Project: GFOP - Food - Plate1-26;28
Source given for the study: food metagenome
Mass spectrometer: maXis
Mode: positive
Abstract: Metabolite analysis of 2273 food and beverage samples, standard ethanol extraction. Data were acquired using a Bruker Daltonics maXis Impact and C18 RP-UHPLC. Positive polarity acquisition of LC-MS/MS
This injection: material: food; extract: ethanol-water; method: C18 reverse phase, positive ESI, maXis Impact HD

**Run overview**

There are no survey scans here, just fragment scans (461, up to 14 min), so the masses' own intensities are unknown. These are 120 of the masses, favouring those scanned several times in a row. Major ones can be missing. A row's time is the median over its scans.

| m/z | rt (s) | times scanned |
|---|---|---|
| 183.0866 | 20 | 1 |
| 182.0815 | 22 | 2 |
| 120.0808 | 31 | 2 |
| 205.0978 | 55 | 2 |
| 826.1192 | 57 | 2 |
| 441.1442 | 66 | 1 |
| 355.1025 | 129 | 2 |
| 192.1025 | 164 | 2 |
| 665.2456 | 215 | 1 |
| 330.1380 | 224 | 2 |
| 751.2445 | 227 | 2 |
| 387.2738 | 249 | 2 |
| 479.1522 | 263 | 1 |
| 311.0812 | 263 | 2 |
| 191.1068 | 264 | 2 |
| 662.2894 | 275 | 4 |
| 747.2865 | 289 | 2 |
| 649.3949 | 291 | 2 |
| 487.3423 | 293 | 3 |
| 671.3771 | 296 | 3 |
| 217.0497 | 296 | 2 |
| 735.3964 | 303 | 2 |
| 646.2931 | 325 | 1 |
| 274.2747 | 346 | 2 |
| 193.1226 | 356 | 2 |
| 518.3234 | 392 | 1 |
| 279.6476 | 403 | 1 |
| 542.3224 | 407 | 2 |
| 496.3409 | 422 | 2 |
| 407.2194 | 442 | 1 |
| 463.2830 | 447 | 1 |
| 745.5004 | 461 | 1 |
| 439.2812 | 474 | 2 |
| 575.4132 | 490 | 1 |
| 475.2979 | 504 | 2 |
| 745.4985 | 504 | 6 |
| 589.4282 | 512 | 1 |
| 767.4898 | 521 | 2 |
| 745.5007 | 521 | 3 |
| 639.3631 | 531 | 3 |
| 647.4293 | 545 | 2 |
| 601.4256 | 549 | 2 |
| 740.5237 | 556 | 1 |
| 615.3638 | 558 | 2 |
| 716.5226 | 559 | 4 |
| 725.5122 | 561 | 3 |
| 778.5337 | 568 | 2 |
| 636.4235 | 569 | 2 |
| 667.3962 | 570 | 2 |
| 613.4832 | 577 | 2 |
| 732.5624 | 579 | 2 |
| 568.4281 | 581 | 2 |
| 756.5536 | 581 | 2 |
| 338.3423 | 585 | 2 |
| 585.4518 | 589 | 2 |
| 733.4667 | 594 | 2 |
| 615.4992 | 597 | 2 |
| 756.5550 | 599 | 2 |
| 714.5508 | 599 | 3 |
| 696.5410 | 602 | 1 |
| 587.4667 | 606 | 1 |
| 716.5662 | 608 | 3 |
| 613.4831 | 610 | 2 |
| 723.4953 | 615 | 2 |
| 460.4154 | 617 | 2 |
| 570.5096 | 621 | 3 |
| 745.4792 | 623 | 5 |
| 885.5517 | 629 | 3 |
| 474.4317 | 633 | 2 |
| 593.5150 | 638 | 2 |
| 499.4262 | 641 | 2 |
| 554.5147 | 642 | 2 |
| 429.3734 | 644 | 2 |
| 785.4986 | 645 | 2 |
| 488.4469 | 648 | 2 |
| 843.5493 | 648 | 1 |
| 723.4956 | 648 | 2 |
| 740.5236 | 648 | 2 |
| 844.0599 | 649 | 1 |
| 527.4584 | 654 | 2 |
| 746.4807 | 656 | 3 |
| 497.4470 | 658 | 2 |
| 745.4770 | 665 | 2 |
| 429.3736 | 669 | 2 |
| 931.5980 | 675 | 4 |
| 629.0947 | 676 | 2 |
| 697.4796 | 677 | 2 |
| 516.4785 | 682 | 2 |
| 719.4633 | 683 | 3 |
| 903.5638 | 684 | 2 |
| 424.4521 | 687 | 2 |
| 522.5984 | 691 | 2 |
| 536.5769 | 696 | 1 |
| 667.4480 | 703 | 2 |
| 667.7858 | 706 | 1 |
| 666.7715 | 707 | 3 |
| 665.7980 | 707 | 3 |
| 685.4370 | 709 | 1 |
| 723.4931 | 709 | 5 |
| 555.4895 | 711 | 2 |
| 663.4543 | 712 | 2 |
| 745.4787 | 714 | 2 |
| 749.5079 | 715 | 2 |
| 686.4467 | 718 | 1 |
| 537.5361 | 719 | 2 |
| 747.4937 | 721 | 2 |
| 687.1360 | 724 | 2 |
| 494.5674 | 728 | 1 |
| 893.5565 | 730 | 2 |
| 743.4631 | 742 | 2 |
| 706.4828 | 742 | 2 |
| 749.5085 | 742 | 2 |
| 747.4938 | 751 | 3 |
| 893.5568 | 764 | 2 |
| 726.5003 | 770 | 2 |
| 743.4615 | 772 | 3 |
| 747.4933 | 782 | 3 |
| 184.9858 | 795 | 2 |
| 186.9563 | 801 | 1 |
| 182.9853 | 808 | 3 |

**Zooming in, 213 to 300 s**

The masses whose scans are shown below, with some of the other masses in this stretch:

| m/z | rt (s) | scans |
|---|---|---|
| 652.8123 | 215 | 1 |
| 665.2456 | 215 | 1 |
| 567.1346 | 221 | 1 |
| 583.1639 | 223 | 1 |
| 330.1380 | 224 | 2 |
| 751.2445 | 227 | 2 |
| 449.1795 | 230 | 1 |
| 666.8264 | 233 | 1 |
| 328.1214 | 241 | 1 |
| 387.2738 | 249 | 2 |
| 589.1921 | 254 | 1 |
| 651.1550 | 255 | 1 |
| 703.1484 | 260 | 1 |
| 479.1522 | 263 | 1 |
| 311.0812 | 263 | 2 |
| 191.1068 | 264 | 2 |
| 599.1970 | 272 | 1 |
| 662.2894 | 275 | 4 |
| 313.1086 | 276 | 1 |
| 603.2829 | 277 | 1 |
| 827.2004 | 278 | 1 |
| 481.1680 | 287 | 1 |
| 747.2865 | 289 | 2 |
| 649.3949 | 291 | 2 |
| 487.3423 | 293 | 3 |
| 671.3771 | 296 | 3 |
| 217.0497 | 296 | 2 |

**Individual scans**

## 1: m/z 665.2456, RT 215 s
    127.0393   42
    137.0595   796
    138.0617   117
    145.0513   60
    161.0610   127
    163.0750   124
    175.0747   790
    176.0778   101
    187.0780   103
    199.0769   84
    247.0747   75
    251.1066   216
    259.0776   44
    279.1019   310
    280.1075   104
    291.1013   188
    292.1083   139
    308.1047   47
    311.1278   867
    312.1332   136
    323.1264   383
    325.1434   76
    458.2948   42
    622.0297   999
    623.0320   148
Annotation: The ion is C32H41O15+. Confidence 0.99.
Annotated peaks:
- 325.1434: C20H21O4+
- 323.1264: C20H19O4+
- 311.1278: C19H19O4+
- 292.1083: C19H16O3+•
- 291.1013: C19H15O3+
- 279.1019: C18H15O3+
- 251.1066: C17H15O2+
- 247.0747: C17H11O2+
- 175.0747: C11H11O2+
- 163.0750: C10H11O2+
- 137.0595: C8H9O2+
- 127.0393: C6H7O3+

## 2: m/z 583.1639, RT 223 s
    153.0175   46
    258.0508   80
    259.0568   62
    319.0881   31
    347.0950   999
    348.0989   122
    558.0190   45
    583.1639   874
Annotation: Formula candidates: C24H32NaO15+, score 0.67; C30H33O8P2+, score 0.09. Top candidate: [M+Na]+ of C24H32O15. If C24H32NaO15+: peaks explained: 347.0950 C12H20NaO10+, 259.0568 C12H12NaO5+, 153.0175 C7H5O4+. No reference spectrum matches.

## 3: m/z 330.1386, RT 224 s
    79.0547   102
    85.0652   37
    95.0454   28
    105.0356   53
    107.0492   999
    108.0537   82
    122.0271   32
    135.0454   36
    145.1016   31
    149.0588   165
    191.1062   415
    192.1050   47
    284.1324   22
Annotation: Small ions: 107.0492 C7H7O+, 79.0547 C6H7+. Formula: undetermined. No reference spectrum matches.

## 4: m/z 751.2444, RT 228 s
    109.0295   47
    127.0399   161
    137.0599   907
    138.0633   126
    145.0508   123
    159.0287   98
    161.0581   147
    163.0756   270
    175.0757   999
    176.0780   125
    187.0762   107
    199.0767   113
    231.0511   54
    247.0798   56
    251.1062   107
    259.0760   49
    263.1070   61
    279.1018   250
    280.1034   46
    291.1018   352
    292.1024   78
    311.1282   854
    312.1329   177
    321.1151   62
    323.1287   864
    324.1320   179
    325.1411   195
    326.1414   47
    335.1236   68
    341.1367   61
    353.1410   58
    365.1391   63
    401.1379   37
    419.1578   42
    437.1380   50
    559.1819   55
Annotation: Tentative composition C35H43O18+. Confidence 0.77.
Annotated peaks:
- 559.1819: C28H31O12+
- 365.1391: C22H21O5+
- 341.1367: C20H21O5+
- 323.1287: C20H19O4+
- 311.1282: C19H19O4+
- 291.1018: C19H15O3+
- 279.1018: C18H15O3+
- 263.1070: C18H15O2+
- 259.0760: C18H11O2+
- 251.1062: C17H15O2+
- 231.0511: C9H11O7+
- 187.0762: C12H11O2+
- 175.0757: C11H11O2+
- 163.0756: C10H11O2+
- 159.0287: C6H7O5+
- 137.0599: C8H9O2+
- 127.0399: C6H7O3+

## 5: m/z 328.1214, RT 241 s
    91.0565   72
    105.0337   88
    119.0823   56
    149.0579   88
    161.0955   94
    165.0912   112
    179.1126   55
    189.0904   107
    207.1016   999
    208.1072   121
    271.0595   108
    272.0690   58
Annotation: Tentative composition C15H22NO5S+. Confidence 0.66.
Annotated peaks:
- 207.1016: C12H15O3+
- 189.0904: C12H13O2+
- 165.0912: C10H13O2+
- 161.0955: C11H13O+
- 105.0337: C7H5O+

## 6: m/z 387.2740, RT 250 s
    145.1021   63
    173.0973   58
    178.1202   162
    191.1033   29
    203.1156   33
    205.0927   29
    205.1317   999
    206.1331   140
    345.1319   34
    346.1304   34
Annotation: The ion is C20H36N4NaO2+. Confidence 0.98.
Annotated peaks:
- 205.1317: C10H18N2NaO+
- 178.1202: C9H17NNaO+
- 145.1021: C11H13+

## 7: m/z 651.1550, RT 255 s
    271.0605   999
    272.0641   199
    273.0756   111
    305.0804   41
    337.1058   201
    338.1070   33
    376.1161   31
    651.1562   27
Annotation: Ion C29H31O17+, likely [M+H]+ of C29H30O17; structure open. This ion alone may not settle the call. Confidence 0.72.
Annotated peaks:
- 651.1562: C29H31O17+ precursor
- 337.1058: C20H17O5+
- 305.0804: C19H13O4+
- 273.0756: C15H13O5+
- 271.0605: C15H11O5+

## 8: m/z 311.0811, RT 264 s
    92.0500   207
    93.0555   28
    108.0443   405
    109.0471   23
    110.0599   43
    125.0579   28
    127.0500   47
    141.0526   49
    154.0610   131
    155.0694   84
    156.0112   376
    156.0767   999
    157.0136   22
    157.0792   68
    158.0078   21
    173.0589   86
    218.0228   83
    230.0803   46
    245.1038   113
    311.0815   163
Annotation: [M+H]+ of C12H14N4O4S, probably Sulfadimethoxine, COc1cc(NS(=O)(=O)c2ccc(N)cc2)nc(OC)n1. Confidence 0.79. Class: Benzene and substituted derivatives.
Possible structures for C12H14N4O4S [M+H]+ (probability):
- Sulfadimethoxine, COc1cc(NS(=O)(=O)c2ccc(N)cc2)nc(OC)n1, p=0.79
- sulphamoprine, COc1cc(OC)nc(NS(=O)(=O)c2ccc(N)cc2)n1, p=0.09
- Sulfadoxine, COc1ncnc(NS(=O)(=O)c2ccc(N)cc2)c1OC, p=0.05
- other, p=0.07
Annotated peaks:
- 311.0815: C12H15N4O4S+ precursor
- 245.1038: C12H13N4O2+ (loss of H2O2S)
- 218.0228: C6H8N3O4S+ (*S(=O)(=O)Nc1cc(OC)nc(OC)n1)
- 156.0767: C6H10N3O2+ (*Nc1cc(OC)nc(OC)n1)
- 156.0112: C6H6NO2S+ (*S(=O)(=O)c1ccc(N)cc1)
- 155.0694: C8H11O3+
- 154.0610: C6H8N3O2+ (*Nc1cc(OC)nc(OC)n1)
- 127.0500: C5H7N2O2+
- 110.0599: C6H8NO+
- 108.0443: C6H6NO+
- 92.0500: C6H6N+ (*c1ccc(N)cc1)

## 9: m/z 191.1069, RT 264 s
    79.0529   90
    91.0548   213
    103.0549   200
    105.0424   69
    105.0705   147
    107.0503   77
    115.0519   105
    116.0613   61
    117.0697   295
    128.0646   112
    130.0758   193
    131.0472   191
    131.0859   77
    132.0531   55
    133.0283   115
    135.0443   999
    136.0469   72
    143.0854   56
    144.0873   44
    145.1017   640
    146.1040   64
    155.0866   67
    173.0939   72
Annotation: [M+H]+ of C12H14O2, probably Butylphthalide, CCCCC1OC(=O)c2ccccc21. Confidence 0.84.
Possible structures for C12H14O2 [M+H]+ (probability):
- Butylphthalide, CCCCC1OC(=O)c2ccccc21, p=0.84
- other, p=0.16
Annotated peaks:
- 145.1017: C11H13+ (loss of CH2O2)
- 143.0854: C11H11+ (loss of CH4O2)
- 135.0443: C8H7O2+ (*C1OC(=O)c2ccccc21)
- 133.0283: C8H5O2+ (*C1OC(=O)c2ccccc21)
- 131.0859: C10H11+ (loss of C2H4O2)
- 117.0697: C9H9+ (loss of C3H6O2)
- 105.0705: C8H9+ (loss of C4H6O2)
- 103.0549: C8H7+ (loss of C4H8O2)
- 91.0548: C7H7+ benzyl/tropylium

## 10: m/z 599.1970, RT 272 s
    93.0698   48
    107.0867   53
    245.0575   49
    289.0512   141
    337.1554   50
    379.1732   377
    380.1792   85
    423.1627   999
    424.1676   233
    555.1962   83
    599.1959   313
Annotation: Neutral losses: C6H8O6 to 423.1627. Formula candidates: C21H36N4O14P+, score 0.10. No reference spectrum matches.

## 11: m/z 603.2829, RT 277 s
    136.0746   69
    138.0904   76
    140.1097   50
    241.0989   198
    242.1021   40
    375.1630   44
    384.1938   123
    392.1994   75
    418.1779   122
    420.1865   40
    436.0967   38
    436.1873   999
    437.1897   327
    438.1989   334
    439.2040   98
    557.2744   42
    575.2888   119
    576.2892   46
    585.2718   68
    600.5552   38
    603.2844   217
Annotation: Ion C33H39N4O7+, likely [M+H]+ of C33H38N4O7; structure open. Confidence 0.86.
Annotated peaks:
- 603.2844: C33H39N4O7+ precursor
- 585.2718: C33H37N4O6+ (loss of H2O)
- 575.2888: C32H39N4O6+ (loss of CO)
- 557.2744: C32H37N4O5+ (loss of CH2O2)
- 436.1873: C24H26N3O5+
- 138.0904: C8H12NO+

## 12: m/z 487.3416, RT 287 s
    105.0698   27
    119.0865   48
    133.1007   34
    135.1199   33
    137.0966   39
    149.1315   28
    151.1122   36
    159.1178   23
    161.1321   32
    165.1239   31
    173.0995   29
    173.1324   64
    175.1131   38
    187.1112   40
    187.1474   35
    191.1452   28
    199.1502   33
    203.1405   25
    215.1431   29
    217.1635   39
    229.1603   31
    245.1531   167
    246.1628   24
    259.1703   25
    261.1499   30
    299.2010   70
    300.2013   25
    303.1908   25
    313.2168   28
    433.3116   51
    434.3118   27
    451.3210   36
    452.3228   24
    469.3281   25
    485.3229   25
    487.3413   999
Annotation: The ion is C30H47O5+. Confidence 1.00.
Annotated peaks:
- 487.3413: C30H47O5+ precursor
- 451.3210: C30H43O3+ (loss of 2 H2O)
- 433.3116: C30H41O2+ (loss of 3 H2O)
- 313.2168: C21H29O2+
- 299.2010: C20H27O2+
- 261.1499: C16H21O3+
- 259.1703: C17H23O2+
- 245.1531: C16H21O2+
- 215.1431: C15H19O+
- 187.1474: C14H19+
- 187.1112: C13H15O+
- 173.1324: C13H17+
- 161.1321: C12H17+
- 159.1178: C12H15+
- 151.1122: C10H15O+
- 137.0966: C9H13O+
- 133.1007: C10H13+
- 119.0865: C9H11+
- 105.0698: C8H9+

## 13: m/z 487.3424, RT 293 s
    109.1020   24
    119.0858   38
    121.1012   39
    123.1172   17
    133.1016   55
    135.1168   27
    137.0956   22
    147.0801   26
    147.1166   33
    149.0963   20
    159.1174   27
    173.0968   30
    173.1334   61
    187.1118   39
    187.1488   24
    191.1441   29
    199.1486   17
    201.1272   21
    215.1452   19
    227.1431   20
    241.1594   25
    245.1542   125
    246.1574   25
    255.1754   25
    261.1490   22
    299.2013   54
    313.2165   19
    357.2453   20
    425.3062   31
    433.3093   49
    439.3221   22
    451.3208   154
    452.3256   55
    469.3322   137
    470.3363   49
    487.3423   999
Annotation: The ion is C30H47O5+. Confidence 1.00.
Annotated peaks:
- 487.3423: C30H47O5+ precursor
- 469.3322: C30H45O4+ (loss of H2O)
- 451.3208: C30H43O3+ (loss of 2 H2O)
- 439.3221: C29H43O3+ (loss of CH4O2)
- 433.3093: C30H41O2+ (loss of 3 H2O)
- 425.3062: C28H41O3+ (loss of C2H6O2)
- 313.2165: C21H29O2+
- 299.2013: C20H27O2+
- 261.1490: C16H21O3+
- 255.1754: C18H23O+
- 245.1542: C16H21O2+
- 241.1594: C17H21O+
- 227.1431: C16H19O+
- 201.1272: C14H17O+
- 199.1486: C15H19+
- 187.1488: C14H19+
- 187.1118: C13H15O+
- 173.1334: C13H17+
- 173.0968: C12H13O+
- 159.1174: C12H15+
- 149.0963: C10H13O+
- 147.1166: C11H15+
- 147.0801: C10H11O+
- 137.0956: C9H13O+
- 135.1168: C10H15+
- 133.1016: C10H13+
- 123.1172: C9H15+
- 121.1012: C9H13+
- 119.0858: C9H11+
- 109.1020: C8H13+

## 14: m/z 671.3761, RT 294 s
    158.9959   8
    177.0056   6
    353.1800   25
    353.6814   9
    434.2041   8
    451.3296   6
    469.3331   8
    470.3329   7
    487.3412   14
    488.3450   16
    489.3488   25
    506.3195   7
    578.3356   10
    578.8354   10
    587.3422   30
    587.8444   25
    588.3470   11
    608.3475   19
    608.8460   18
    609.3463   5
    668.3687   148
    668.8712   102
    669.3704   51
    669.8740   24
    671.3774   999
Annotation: The ion is C36H56NaO10+. A better scan would help confirm this.

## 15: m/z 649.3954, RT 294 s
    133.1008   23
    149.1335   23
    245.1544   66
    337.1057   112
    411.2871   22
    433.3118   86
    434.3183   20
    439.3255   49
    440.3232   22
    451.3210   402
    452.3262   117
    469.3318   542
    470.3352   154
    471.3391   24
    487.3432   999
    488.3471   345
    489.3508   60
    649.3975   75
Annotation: Ion C36H57O10+, likely [M+H]+ of C36H56O10; structure open. Confidence 0.94.
Annotated peaks:
- 649.3975: C36H57O10+ precursor
- 487.3432: C30H47O5+
- 469.3318: C30H45O4+
- 451.3210: C30H43O3+
- 439.3255: C22H47O8+
- 337.1057: C20H17O5+
- 245.1544: C16H21O2+

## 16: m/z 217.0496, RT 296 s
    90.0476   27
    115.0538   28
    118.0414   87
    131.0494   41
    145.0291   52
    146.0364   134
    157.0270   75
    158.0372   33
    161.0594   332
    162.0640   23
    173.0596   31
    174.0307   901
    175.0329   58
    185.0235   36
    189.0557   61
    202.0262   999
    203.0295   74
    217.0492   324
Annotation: [M+H]+ of C12H8O4; probably Bergapten, COc1c2ccoc2cc2oc(=O)ccc12 or a near isomer. Confidence 0.73.
Possible structures for C12H8O4 [M+H]+ (probability):
- Bergapten, COc1c2ccoc2cc2oc(=O)ccc12, p=0.45
- methoxsalen, COc1c2occc2cc2ccc(=O)oc12, p=0.06
- 4-methoxyfuro[2,3-f]chromen-7-one, COc1cc2oc(=O)ccc2c2occc12, p=0.06
- other, p=0.43
Annotated peaks:
- 217.0492: C12H9O4+ precursor
- 202.0262: C11H6O4+•
- 174.0307: C10H6O3+•
- 161.0594: C10H9O2+ (loss of C2O2)
- 146.0364: C9H6O2+•
- 145.0291: C9H5O2+ (loss of C3H4O2)
- 131.0494: C9H7O+ (loss of C3H2O3)

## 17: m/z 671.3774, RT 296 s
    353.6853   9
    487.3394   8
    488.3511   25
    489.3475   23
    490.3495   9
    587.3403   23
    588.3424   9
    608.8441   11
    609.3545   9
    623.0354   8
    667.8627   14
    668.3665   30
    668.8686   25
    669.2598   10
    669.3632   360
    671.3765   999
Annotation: Comes out with scan 15, and the two masses fit one molecule, C36H56O10, as [M+H]+ there and [M+Na]+ here. That would make the ion C36H56NaO10+.

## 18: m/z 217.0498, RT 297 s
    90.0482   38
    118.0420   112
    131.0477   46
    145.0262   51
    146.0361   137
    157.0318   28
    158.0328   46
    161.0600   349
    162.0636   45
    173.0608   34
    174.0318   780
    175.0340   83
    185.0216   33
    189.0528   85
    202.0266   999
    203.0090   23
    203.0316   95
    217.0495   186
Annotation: [M+H]+ of C12H8O4; probably Bergapten, COc1c2ccoc2cc2oc(=O)ccc12 or a near isomer. Confidence 0.73.
Possible structures for C12H8O4 [M+H]+ (probability):
- Bergapten, COc1c2ccoc2cc2oc(=O)ccc12, p=0.45
- methoxsalen, COc1c2occc2cc2ccc(=O)oc12, p=0.06
- 4-methoxyfuro[2,3-f]chromen-7-one, COc1cc2oc(=O)ccc2c2occc12, p=0.06
- other, p=0.43
Annotated peaks:
- 217.0495: C12H9O4+ precursor
- 202.0266: C11H6O4+•
- 174.0318: C10H6O3+•
- 161.0600: C10H9O2+ (loss of C2O2)
- 146.0361: C9H6O2+•
- 118.0420: C8H6O+•

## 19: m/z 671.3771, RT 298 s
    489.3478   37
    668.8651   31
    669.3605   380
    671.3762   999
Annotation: Comes out with scan 15, and the two masses fit one molecule, C36H56O10, as [M+H]+ there and [M+Na]+ here. So this ion is probably C36H56NaO10+.

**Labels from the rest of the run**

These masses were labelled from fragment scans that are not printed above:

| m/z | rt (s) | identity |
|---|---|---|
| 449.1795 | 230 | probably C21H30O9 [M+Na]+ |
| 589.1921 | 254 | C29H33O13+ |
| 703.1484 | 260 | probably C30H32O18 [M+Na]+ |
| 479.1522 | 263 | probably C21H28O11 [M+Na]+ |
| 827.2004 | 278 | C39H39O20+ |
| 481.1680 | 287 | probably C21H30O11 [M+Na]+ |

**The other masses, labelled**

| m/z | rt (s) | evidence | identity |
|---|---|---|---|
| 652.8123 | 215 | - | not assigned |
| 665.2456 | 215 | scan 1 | C32H41O15+ |
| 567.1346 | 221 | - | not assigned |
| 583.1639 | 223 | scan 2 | not assigned |
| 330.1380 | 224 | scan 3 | not assigned |
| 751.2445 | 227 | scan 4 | tentatively C35H43O18+ |
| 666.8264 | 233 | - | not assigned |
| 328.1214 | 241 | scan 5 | tentatively C15H22NO5S+ |
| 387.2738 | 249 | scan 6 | C20H36N4NaO2+ |
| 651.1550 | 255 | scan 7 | probably C29H30O17 [M+H]+ |
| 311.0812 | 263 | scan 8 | likely Sulfadimethoxine, C12H14N4O4S [M+H]+, often an added standard |
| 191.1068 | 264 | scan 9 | likely Butylphthalide, C12H14O2 [M+H]+ |
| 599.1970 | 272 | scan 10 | not assigned |
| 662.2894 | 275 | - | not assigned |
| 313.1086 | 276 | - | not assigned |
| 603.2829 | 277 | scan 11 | probably C33H38N4O7 [M+H]+ |
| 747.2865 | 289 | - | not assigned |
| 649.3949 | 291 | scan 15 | probably C36H56O10 [M+H]+ |
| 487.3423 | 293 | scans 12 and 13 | C30H47O5+ |
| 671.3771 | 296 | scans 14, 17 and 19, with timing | probably [M+Na]+ of the molecule that gives 649.3949 (C36H56O10) |
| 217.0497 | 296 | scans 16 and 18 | likely Bergapten or an isomer, C12H8O4 [M+H]+ |

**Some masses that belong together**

- At 291 s, 2 masses probably come from one molecule, C36H56O10: 649.3949 [M+H]+ and 671.3771 [M+Na]+.